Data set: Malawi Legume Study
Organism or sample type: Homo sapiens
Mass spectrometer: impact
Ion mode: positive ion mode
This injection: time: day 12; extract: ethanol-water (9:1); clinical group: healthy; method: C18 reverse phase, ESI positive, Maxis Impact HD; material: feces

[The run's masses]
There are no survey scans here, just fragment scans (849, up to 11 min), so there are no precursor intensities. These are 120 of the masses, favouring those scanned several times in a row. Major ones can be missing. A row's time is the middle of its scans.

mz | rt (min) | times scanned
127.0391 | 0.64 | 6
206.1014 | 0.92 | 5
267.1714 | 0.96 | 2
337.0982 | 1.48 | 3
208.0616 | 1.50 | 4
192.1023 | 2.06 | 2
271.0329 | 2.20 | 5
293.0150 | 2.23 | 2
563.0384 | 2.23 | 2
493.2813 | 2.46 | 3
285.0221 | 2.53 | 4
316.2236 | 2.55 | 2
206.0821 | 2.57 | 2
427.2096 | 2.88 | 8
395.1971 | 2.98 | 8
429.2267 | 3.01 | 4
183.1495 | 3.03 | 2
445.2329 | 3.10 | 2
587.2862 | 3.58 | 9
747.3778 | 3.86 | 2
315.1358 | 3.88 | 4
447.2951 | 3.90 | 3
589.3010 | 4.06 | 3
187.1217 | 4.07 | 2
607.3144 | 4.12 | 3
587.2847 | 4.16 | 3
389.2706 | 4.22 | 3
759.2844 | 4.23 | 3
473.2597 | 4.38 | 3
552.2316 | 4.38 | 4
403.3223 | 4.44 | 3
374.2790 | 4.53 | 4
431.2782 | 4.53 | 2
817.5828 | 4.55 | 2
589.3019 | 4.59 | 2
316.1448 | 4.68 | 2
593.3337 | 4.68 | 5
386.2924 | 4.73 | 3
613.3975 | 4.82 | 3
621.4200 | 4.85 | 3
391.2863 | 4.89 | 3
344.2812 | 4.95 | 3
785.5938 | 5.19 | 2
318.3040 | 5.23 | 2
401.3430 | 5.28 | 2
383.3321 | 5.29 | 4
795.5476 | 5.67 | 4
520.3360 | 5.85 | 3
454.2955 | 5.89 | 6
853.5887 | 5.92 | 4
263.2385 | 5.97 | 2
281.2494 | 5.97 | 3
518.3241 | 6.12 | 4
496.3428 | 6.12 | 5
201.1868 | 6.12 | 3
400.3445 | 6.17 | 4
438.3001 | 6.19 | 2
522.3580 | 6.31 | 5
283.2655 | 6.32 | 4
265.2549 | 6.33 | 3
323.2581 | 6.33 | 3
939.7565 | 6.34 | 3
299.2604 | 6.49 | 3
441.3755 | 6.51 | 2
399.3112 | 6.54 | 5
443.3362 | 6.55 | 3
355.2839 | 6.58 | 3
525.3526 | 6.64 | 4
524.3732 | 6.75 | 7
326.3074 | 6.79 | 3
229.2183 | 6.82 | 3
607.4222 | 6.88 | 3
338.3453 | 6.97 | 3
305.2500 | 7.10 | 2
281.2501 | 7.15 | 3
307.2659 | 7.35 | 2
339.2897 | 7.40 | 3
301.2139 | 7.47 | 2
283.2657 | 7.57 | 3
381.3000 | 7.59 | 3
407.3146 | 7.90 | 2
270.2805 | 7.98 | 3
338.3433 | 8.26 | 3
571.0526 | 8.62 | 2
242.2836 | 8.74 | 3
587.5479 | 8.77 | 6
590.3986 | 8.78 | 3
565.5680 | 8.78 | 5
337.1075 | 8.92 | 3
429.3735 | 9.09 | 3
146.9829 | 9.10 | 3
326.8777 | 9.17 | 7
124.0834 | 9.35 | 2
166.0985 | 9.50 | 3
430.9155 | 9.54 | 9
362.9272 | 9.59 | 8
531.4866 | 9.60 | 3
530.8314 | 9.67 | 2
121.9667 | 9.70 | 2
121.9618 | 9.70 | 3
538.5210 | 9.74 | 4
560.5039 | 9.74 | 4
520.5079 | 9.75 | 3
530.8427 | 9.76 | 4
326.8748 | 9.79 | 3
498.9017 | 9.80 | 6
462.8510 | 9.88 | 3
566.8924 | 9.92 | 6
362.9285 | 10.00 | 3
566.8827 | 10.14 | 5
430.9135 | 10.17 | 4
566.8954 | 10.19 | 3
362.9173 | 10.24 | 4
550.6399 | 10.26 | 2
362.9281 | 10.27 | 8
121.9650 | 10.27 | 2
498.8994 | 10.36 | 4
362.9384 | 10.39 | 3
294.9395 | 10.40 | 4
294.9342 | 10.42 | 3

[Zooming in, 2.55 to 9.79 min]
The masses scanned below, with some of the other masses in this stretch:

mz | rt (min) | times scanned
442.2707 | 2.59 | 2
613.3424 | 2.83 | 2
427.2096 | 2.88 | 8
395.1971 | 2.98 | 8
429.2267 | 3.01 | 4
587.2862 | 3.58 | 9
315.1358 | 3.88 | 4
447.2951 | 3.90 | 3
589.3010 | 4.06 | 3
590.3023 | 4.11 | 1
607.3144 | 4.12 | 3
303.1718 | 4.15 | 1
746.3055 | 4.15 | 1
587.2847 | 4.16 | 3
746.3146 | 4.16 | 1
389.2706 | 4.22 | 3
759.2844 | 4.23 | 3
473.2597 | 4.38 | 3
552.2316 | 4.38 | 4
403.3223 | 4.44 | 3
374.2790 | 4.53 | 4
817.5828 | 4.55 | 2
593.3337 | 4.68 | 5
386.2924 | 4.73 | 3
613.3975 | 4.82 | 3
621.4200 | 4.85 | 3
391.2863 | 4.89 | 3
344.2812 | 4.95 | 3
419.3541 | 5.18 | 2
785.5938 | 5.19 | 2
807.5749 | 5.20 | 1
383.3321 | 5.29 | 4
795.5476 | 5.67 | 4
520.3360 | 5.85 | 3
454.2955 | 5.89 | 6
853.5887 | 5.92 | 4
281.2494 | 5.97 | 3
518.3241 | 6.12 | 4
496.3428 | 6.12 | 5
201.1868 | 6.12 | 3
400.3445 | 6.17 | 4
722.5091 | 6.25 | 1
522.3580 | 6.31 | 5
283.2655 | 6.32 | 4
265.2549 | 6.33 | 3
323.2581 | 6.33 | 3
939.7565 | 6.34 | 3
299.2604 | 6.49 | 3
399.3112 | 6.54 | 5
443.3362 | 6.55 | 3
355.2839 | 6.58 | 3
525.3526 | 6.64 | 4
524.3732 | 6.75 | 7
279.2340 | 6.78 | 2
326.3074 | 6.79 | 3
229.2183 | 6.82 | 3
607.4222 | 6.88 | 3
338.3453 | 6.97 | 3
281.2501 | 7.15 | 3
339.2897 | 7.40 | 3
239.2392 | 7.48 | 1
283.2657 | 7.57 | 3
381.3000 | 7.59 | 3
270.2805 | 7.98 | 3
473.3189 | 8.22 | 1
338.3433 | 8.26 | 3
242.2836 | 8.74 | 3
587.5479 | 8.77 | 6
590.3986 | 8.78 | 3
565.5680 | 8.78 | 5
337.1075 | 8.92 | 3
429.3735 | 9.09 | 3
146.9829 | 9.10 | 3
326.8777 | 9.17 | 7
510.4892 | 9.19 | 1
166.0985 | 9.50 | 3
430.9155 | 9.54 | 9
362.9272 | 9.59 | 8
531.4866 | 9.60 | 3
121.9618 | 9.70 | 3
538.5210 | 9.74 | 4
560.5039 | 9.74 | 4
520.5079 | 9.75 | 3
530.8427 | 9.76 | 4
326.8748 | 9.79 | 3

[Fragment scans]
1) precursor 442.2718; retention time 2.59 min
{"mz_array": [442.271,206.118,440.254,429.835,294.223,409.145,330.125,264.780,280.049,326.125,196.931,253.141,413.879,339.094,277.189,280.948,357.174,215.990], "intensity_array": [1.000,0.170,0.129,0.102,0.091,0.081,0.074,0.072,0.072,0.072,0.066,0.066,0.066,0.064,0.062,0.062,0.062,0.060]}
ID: Tentative composition C25H36N3O4+. A better scan would help confirm this.

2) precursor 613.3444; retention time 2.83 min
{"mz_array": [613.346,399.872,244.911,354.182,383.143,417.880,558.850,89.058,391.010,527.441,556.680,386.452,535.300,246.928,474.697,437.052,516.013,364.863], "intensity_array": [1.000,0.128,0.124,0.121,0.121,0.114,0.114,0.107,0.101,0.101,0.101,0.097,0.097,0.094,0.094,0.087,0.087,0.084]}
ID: Tentative composition C26H54NaO14+. This ion alone may not settle the call.

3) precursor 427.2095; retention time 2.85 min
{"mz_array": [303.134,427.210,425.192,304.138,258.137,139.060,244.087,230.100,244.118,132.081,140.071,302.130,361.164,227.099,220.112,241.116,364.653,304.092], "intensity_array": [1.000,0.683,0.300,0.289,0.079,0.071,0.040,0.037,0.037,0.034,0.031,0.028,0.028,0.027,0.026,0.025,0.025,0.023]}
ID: No confident formula. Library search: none.

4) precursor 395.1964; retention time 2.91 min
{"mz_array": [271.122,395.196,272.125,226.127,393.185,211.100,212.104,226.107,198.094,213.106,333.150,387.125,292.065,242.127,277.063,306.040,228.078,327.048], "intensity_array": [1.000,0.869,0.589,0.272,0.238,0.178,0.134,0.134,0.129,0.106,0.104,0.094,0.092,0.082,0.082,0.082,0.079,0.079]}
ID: Tentative composition C23H27N2O4+.
Annotated peaks: 226.107 C11H16NO4+; 333.150 C22H21O3+ (CH6N2O lost); 395.196 C23H27N2O4+ (precursor)

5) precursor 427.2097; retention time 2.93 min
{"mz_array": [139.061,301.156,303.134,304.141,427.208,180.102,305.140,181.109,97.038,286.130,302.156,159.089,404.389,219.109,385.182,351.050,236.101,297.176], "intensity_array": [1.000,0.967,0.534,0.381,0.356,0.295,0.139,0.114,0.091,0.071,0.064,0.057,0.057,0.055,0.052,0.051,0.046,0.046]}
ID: No confident formula. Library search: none.

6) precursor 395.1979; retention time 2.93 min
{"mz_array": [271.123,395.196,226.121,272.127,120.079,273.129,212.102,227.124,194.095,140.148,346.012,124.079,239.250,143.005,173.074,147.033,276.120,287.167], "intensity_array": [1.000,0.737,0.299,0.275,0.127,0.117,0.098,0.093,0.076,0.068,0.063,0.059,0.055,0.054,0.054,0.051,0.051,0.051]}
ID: Tentative composition C23H27N2O4+. A better scan would help confirm this.

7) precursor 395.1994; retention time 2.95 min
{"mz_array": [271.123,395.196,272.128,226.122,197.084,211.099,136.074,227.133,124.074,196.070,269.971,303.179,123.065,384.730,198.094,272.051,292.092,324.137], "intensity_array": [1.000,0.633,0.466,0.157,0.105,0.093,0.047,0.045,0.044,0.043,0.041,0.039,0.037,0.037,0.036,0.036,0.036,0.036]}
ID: Tentative composition C23H27N2O4+. A better scan would help confirm this.
Annotated peaks: 136.074 C8H10NO+; 226.122 C15H16NO+; 395.196 C23H27N2O4+ (precursor)

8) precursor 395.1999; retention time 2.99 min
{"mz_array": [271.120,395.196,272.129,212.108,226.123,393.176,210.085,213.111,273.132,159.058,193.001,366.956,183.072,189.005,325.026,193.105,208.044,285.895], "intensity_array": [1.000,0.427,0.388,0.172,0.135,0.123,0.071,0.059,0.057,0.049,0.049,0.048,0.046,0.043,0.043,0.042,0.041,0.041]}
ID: Tentative composition C23H27N2O4+. A better scan would help confirm this.
Annotated peaks: 212.108 C14H14NO+; 226.123 C15H16NO+; 272.129 C16H18NO3+; 395.196 C23H27N2O4+ (precursor)

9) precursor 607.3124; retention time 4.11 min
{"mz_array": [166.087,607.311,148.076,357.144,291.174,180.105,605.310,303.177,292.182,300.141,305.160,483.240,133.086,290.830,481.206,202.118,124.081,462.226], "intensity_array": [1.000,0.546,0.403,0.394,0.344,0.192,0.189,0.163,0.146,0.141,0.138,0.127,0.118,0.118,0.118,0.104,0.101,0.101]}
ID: Tentative composition C33H43N4O7+. Likely class: Tetrapyrroles and derivatives. A better scan would help confirm this.
Annotated peaks: 148.076 C9H10NO+; 166.087 C9H12NO2+; 202.118 C8H16N3O3+; 291.174 C21H23O+; 292.182 C19H22N3+; 300.141 C21H18NO+; 303.177 C22H23O+; 357.144 C19H21N2O5+; 481.206 C25H29N4O6+; 483.240 C28H35O7+; 607.311 C33H43N4O7+ (precursor)

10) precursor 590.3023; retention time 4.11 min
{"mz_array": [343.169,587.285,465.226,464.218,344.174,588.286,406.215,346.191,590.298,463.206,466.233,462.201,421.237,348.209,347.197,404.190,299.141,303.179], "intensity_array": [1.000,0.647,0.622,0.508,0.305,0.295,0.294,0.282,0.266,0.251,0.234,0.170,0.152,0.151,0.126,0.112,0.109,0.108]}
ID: Tentatively C=CC1=C(C)C(CC2=NC(=Cc3[nH]c(CC4NC(=O)C(C)=C4CC)c(C)c3CCC(=O)O)C(CCC(=O)O)=C2C)NC1=O (C33H40N4O6, [M+H]+). The selected precursor is its M+1 isotope peak.

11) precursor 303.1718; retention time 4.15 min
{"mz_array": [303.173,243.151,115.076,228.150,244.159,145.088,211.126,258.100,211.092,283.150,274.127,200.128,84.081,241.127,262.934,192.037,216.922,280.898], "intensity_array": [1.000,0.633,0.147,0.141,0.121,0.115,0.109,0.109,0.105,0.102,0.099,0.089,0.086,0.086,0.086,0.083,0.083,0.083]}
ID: Ion formula C17H23N2O3+; adduct and structure open. A better scan would help confirm this.

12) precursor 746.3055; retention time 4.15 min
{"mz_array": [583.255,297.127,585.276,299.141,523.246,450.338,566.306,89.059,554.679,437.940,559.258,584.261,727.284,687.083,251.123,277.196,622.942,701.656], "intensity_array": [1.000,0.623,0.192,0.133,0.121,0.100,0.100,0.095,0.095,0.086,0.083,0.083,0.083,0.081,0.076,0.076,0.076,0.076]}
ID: Fragments with one fitting formula: 89.059 C4H9O2+. Formula candidates: C37H48NO15+ 0.10. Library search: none.

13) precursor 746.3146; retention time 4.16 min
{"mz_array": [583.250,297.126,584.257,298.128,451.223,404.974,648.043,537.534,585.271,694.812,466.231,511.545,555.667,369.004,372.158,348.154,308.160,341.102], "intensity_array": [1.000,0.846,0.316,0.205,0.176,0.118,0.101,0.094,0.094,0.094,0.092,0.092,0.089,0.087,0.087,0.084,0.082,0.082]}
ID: Formula candidates: C41H48NO12+ 0.45. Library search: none.

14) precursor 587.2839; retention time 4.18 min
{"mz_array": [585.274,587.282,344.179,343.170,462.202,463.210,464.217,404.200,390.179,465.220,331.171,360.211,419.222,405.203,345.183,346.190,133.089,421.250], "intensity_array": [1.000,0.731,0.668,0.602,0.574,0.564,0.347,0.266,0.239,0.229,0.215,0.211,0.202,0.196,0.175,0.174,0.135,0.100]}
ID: Likely formula C33H38N4O6 ([M+H]+, ion C33H39N4O6+). Likely class: Tetrapyrroles and derivatives. A better scan would help confirm this.
Ranked candidates for C33H38N4O6 [M+H]+: C=CC1=C(C)C(Cc2[nH]c(C=c3[nH]c(=CC4=NC(=O)C(C)C4=CC)c(C)c3CCC(=O)O)c(CCC(=O)O)c2C)NC1=O 0.42; something else 0.58
Annotated peaks: 331.171 C23H23O2+; 343.170 C24H23O2+; 344.179 C15H26N3O6+; 346.190 C22H24N3O+; 360.211 C16H30N3O6+; 404.200 C29H26NO+; 462.202 C26H28N3O5+; 463.210 C28H31O6+; 464.217 C26H30N3O5+; 465.220 C30H29N2O3+; 587.282 C33H39N4O6+ (precursor)

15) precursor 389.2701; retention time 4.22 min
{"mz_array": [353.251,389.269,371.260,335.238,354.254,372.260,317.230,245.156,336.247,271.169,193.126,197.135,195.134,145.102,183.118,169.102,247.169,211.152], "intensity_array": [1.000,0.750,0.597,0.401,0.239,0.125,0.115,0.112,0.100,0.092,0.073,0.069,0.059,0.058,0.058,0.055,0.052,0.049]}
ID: Ion formula C24H37O4+; adduct and structure open.

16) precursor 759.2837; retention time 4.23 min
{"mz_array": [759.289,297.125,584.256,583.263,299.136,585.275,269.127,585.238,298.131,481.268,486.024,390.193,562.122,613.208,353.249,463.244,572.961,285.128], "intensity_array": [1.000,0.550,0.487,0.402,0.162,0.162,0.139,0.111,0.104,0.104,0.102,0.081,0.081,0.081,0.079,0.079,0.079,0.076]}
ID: Likely formula C39H42N4O12 ([M+H]+, ion C39H43N4O12+). A better scan would help confirm this.
Annotated peaks: 269.127 C16H17N2O2+; 297.125 C17H17N2O3+; 299.136 C12H19N4O5+; 353.249 C24H33O2+; 390.193 C21H28NO6+; 584.256 C37H34N3O4+; 759.289 C39H43N4O12+ (precursor)

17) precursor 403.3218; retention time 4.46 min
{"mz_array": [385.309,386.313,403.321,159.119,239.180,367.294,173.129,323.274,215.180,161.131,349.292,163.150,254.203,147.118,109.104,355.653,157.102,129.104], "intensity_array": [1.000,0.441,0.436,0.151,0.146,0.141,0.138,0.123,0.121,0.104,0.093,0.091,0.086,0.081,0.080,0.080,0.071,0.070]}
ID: Ion formula C26H43O3+; adduct and structure open.
Annotated peaks: 147.118 C11H15+; 157.102 C12H13+; 215.180 C16H23+; 323.274 C24H35+; 349.292 C26H37+ (3 H2O lost); 385.309 C26H41O2+ (H2O lost); 403.321 C26H43O3+ (precursor)

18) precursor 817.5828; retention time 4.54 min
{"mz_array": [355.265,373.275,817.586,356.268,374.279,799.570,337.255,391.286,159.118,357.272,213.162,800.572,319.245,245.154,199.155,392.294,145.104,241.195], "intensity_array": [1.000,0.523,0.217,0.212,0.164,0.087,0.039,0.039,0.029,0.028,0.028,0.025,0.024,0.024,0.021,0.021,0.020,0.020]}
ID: Ion formula C48H81O10+; adduct and structure open. Likely class: Steroids and steroid derivatives.
Annotated peaks: 355.265 C24H35O2+; 373.275 C24H37O3+; 799.570 C48H79O9+ (H2O lost); 817.586 C48H81O10+ (precursor)

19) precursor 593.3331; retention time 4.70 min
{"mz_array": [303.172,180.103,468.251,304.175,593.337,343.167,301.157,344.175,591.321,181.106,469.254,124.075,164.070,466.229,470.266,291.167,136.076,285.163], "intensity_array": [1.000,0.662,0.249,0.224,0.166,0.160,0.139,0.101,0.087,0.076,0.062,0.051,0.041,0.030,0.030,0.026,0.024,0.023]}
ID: Likely formula C33H44N4O6 ([M+H]+, ion C33H45N4O6+). Likely class: Tetrapyrroles and derivatives.
Ranked candidates for C33H44N4O6 [M+H]+: Urobilinogen, CCC1=C(C)C(Cc2[nH]c(Cc3[nH]c(CC4NC(=O)C(C)=C4CC)c(C)c3CCC(=O)O)c(CCC(=O)O)c2C)NC1=O 0.47; CCC1=C(C)C(Cc2[nH]c(Cc3[nH]c(CC4NC(=O)C(CC)=C4C)c(C)c3CCC(=O)O)c(CCC(=O)O)c2C)NC1=O 0.14; something else 0.39
Annotated peaks: 124.075 C7H10NO+; 164.070 C9H10NO2+; 180.103 C10H14NO2+; 344.175 C22H22N3O+; 593.337 C33H45N4O6+ (precursor)

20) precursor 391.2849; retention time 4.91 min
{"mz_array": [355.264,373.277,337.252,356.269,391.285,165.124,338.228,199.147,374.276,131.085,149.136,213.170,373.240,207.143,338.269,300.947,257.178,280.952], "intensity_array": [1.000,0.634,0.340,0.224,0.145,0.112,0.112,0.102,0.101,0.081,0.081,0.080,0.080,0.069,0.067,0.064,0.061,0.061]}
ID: Ion formula C24H39O4+; adduct and structure open. Likely class: Steroids and steroid derivatives.
Annotated peaks: 131.085 C10H11+; 199.147 C15H19+; 337.252 C24H33O+ (3 H2O lost); 355.264 C24H35O2+ (2 H2O lost); 373.277 C24H37O3+ (H2O lost); 391.285 C24H39O4+ (precursor)

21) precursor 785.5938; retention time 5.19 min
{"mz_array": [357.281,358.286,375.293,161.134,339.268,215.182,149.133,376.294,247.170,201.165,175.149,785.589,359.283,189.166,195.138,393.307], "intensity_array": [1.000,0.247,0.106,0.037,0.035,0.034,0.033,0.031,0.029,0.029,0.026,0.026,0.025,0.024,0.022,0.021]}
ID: Ion formula C48H81O8+; adduct and structure open. Likely class: Steroids and steroid derivatives.
Annotated peaks: 357.281 C24H37O2+; 785.589 C48H81O8+ (precursor)

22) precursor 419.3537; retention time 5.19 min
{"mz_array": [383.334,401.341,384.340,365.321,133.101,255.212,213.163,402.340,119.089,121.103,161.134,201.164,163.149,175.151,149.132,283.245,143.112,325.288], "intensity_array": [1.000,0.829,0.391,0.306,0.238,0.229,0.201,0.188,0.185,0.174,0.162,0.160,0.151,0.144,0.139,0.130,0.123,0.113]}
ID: Ion formula C27H47O3+; adduct and structure open. Likely class: Steroids and steroid derivatives.
Annotated peaks: 133.101 C10H13+; 149.132 C11H17+; 161.134 C12H17+; 163.149 C12H19+; 201.164 C15H21+; 213.163 C16H21+; 325.288 C24H37+; 365.321 C27H41+ (3 H2O lost); 383.334 C27H43O+ (2 H2O lost); 401.341 C27H45O2+ (H2O lost)

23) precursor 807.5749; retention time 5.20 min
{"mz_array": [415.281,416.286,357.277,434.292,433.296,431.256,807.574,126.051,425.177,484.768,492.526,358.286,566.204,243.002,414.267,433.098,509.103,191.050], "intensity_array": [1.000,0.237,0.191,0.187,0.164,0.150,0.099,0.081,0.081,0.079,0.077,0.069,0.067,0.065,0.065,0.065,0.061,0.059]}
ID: Ion formula C48H80NaO8+; adduct and structure open. Likely class: Steroids and steroid derivatives.
Annotated peaks: 433.296 C26H41O5+; 807.574 C48H80NaO8+ (precursor)

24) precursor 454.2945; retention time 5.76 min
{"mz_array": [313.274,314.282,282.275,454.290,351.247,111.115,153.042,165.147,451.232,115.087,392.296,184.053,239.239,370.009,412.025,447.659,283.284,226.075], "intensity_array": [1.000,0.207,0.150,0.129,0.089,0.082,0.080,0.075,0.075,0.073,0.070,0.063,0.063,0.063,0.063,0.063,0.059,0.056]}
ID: Lipid: LPE 16:0 (C21H44NO7P, [M+H]+).
Annotated peaks: 313.274 C19H37O3+; 454.290 C21H45NO7P+ (precursor)

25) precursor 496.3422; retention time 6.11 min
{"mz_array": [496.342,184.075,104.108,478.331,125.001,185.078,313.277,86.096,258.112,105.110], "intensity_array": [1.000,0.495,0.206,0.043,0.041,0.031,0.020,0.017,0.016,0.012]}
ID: Fragments are those of a lysophosphatidylcholine. Mass fits LPC 16:0, C24H50NO7P, as [M+H]+.
Annotated peaks: 104.108 C5H14NO+; 125.001 C2H6O4P+; 184.075 C12H10NO+; 478.331 C24H49NO6P+ (H2O lost); 496.342 C24H51NO7P+ (precursor)

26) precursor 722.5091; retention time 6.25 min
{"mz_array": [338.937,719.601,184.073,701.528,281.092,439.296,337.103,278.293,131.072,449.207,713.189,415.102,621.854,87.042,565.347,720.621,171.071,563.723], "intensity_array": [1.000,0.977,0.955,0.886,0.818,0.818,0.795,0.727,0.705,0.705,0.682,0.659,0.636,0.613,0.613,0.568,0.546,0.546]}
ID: The ion is best explained as C41H73NO7P+.
Annotated peaks: 184.073 C5H15NO4P+; 281.092 C14H18O4P+; 439.296 C25H44O4P+

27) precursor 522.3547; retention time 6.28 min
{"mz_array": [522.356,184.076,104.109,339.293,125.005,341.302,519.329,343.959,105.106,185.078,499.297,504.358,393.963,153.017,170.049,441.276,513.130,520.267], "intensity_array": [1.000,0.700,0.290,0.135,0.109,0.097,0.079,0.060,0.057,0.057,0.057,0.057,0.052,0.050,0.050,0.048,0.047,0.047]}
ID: Ion formula C26H53NO7P+; adduct and structure open. Likely class: Glycerophospholipids.
Annotated peaks: 184.076 C12H10NO+; 441.276 C24H42O5P+; 522.356 C26H53NO7P+ (precursor)

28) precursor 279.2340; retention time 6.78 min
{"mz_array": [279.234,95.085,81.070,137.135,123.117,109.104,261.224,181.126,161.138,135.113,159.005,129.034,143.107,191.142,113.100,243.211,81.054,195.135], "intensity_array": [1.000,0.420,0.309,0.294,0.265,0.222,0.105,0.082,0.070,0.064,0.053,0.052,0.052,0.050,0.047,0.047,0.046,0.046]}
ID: Ion formula C18H31O2+; adduct and structure open.
Annotated peaks: 81.070 C6H9+; 95.085 C7H11+; 123.117 C9H15+; 143.107 C8H15O2+; 191.142 C13H19O+ (C5H12O lost); 243.211 C18H27+ (2 H2O lost); 279.234 C18H31O2+ (precursor)

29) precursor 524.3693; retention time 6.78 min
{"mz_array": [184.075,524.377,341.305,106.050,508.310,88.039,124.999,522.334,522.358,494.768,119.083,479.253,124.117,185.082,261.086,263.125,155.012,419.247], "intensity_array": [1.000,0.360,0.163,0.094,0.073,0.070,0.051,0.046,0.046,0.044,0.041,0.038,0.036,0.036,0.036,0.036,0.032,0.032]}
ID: Ion formula C26H55NO7P+; adduct and structure open. Likely class: Glycerophospholipids.
Annotated peaks: 88.039 C3H6NO2+; 106.050 C3H8NO3+; 124.999 C2H6O4P+; 184.075 C12H10NO+; 341.305 C21H41O3+; 524.377 C26H55NO7P+ (precursor)

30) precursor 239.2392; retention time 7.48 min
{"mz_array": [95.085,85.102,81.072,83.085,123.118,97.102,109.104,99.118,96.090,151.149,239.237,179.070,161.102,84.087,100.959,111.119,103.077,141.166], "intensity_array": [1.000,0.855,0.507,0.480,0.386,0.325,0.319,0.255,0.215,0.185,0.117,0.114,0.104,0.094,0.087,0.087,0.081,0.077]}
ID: Ion formula C16H31O+; adduct and structure open. Likely class: Fatty Acyls.
Annotated peaks: 83.085 C6H11+; 85.102 C6H13+; 95.085 C7H11+; 97.102 C7H13+; 99.118 C7H15+; 123.118 C9H15+; 151.149 C11H19+ (C5H12O lost); 239.237 C16H31O+ (precursor)

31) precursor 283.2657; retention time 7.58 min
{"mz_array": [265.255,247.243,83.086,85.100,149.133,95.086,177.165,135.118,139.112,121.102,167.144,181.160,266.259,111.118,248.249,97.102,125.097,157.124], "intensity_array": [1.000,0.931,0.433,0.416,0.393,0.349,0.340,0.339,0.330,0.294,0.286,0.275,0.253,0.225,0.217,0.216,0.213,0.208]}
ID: Ion formula C18H35O2+; adduct and structure open.
Annotated peaks: 83.086 C6H11+; 85.100 C6H13+; 95.086 C7H11+; 97.102 C7H13+; 111.118 C8H15+; 121.102 C9H13+; 125.097 C8H13O+; 135.118 C10H15+; 139.112 C9H15O+; 149.133 C11H17+; 167.144 C11H19O+; 181.160 C12H21O+; 247.243 C18H31+ (2 H2O lost); 265.255 C18H33O+ (H2O lost)

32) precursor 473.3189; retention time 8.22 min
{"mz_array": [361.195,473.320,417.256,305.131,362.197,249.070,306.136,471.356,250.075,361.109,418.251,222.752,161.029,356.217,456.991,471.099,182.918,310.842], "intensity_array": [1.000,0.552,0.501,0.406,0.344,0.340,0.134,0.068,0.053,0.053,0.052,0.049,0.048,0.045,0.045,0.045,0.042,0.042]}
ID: Likely formula C29H45O3P ([M+H]+, ion C29H46O3P+). Likely class: Benzene and substituted derivatives.
Ranked candidates for C29H45O3P [M+H]+: CC(C)(C)c1ccc(OP(C)(=O)Oc2ccc(C(C)(C)C)cc2C(C)(C)C)c(C(C)(C)C)c1 0.25; bis(2,4-ditert-butylphenyl) methyl phosphite, COP(Oc1ccc(C(C)(C)C)cc1C(C)(C)C)Oc1ccc(C(C)(C)C)cc1C(C)(C)C 0.14; Cc1cc(C(C)(C)C)c(OP(O)Oc2ccc(C(C)(C)C)cc2C(C)(C)C)c(C(C)(C)C)c1 0.11; something else 0.50
Annotated peaks: 305.131 C17H22O3P+; 361.195 C21H30O3P+; 417.256 C25H38O3P+ (C4H8 lost); 473.320 C29H46O3P+ (precursor)

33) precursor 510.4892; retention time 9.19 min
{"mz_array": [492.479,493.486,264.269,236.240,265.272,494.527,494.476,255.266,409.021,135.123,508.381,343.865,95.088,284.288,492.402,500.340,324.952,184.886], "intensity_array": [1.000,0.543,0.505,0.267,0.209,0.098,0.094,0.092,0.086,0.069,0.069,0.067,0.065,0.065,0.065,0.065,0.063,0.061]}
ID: Level 3: Cer 18:1;O2/14:0 | C32H63NO3 | [M+H]+.
Annotated peaks: 264.269 C18H34N+; 492.479 C32H62NO2+ (H2O lost)

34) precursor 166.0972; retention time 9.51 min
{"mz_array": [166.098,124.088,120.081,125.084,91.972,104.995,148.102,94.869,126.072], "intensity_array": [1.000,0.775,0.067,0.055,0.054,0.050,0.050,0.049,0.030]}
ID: Likely formula C8H11N3O ([M+H]+, ion C8H12N3O+).
Annotated peaks: 124.088 C6H10N3+ (C2H2O lost); 166.098 C8H12N3O+ (precursor)

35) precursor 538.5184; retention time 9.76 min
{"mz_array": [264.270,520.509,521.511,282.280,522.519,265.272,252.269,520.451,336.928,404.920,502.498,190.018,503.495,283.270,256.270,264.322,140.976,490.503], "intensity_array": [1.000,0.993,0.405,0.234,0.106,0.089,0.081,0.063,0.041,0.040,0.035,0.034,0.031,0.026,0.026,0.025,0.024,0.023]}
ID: Fragments are those of a ceramide. Mass fits Cer 18:1;O2/16:0, C34H67NO3, as [M+H]+. Double-bond positions are not determined.
Annotated peaks: 252.269 C17H34N+; 264.270 C18H34N+; 282.280 C18H36NO+; 520.509 C34H66NO2+ (H2O lost)

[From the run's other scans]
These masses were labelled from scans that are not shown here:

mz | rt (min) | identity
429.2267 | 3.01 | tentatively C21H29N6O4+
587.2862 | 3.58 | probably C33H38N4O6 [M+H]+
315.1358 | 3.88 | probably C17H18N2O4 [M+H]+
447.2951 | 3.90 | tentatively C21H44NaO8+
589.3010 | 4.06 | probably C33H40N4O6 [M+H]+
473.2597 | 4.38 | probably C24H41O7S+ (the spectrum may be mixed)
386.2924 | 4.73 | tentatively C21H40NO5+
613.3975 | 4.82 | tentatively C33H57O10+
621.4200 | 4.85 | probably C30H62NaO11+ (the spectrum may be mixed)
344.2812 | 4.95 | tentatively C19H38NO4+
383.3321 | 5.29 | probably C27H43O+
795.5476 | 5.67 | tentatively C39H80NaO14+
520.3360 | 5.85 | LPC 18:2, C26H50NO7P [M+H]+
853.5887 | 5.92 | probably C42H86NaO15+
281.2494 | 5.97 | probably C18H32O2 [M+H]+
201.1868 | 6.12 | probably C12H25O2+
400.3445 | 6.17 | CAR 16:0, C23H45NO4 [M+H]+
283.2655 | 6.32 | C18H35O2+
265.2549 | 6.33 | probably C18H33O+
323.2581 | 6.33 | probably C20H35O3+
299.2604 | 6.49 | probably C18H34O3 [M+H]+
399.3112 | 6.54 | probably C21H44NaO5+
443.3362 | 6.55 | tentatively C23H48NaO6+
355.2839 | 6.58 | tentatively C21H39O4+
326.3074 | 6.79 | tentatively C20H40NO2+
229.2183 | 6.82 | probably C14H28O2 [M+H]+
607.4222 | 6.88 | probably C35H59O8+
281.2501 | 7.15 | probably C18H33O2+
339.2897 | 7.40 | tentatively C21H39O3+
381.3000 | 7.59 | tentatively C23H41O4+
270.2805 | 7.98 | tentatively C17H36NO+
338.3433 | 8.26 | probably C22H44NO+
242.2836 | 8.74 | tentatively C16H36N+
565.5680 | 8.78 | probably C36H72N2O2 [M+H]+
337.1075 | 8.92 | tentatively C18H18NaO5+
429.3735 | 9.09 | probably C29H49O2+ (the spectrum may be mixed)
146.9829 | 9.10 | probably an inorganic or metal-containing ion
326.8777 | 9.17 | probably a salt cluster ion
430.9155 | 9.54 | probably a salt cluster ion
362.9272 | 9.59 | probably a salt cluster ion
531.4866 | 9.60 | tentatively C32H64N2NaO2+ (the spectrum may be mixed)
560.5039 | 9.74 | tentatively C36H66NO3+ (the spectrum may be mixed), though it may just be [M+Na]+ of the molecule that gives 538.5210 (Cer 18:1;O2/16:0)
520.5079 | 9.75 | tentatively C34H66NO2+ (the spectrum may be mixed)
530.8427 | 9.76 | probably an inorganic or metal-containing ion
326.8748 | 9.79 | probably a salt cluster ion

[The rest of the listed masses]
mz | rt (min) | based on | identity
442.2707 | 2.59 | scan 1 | tentatively C25H36N3O4+
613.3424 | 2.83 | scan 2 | tentatively C26H54NaO14+
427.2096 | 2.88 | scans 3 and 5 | unassigned
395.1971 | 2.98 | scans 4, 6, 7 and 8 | tentatively C23H27N2O4+
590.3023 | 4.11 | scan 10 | perhaps an isotope peak of C33H41N4O6+
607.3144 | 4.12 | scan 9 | tentatively C33H43N4O7+
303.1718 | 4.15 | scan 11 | probably C17H23N2O3+
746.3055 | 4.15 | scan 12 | unassigned
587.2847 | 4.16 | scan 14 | probably C33H38N4O6 [M+H]+
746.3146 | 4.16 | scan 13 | unassigned
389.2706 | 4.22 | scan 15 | probably C24H37O4+
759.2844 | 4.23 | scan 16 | probably C39H42N4O12 [M+H]+
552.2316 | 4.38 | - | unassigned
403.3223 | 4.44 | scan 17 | C26H43O3+
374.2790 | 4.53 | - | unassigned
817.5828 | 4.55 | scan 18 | C48H81O10+
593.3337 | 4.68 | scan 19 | probably C33H44N4O6 [M+H]+
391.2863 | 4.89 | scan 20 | C24H39O4+
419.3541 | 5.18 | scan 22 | C27H47O3+
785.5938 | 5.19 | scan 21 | C48H81O8+
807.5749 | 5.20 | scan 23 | C48H80NaO8+
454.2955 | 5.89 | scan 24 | LPE 16:0, C21H44NO7P [M+H]+
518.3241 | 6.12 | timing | probably [M+Na]+ of the molecule that gives 496.3428 (LPC 16:0)
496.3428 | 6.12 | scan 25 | LPC 16:0, C24H50NO7P [M+H]+
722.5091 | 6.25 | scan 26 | C41H73NO7P+
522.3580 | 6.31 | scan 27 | C26H53NO7P+
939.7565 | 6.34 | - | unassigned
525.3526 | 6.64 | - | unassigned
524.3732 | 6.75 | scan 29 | C26H55NO7P+
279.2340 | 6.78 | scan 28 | C18H31O2+
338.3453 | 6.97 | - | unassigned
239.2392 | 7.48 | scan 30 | C16H31O+
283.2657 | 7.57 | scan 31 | C18H35O2+
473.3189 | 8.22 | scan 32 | probably C29H45O3P [M+H]+
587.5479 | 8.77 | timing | probably [M+Na]+ of the molecule that gives 565.5680 (C36H72N2O2)
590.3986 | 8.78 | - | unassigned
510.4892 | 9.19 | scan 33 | Cer 18:1;O2/14:0, C32H63NO3 [M+H]+
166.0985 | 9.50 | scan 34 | probably C8H11N3O [M+H]+
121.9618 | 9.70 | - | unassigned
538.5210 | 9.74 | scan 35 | Cer 18:1;O2/16:0, C34H67NO3 [M+H]+

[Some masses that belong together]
- At 6.12 min, 2 masses probably come from one molecule, LPC 16:0 (C24H50NO7P): 496.3428 [M+H]+ and 518.3241 [M+Na]+.
- At 8.78 min, 2 masses probably come from one molecule, C36H72N2O2: 565.5680 [M+H]+ and 587.5479 [M+Na]+.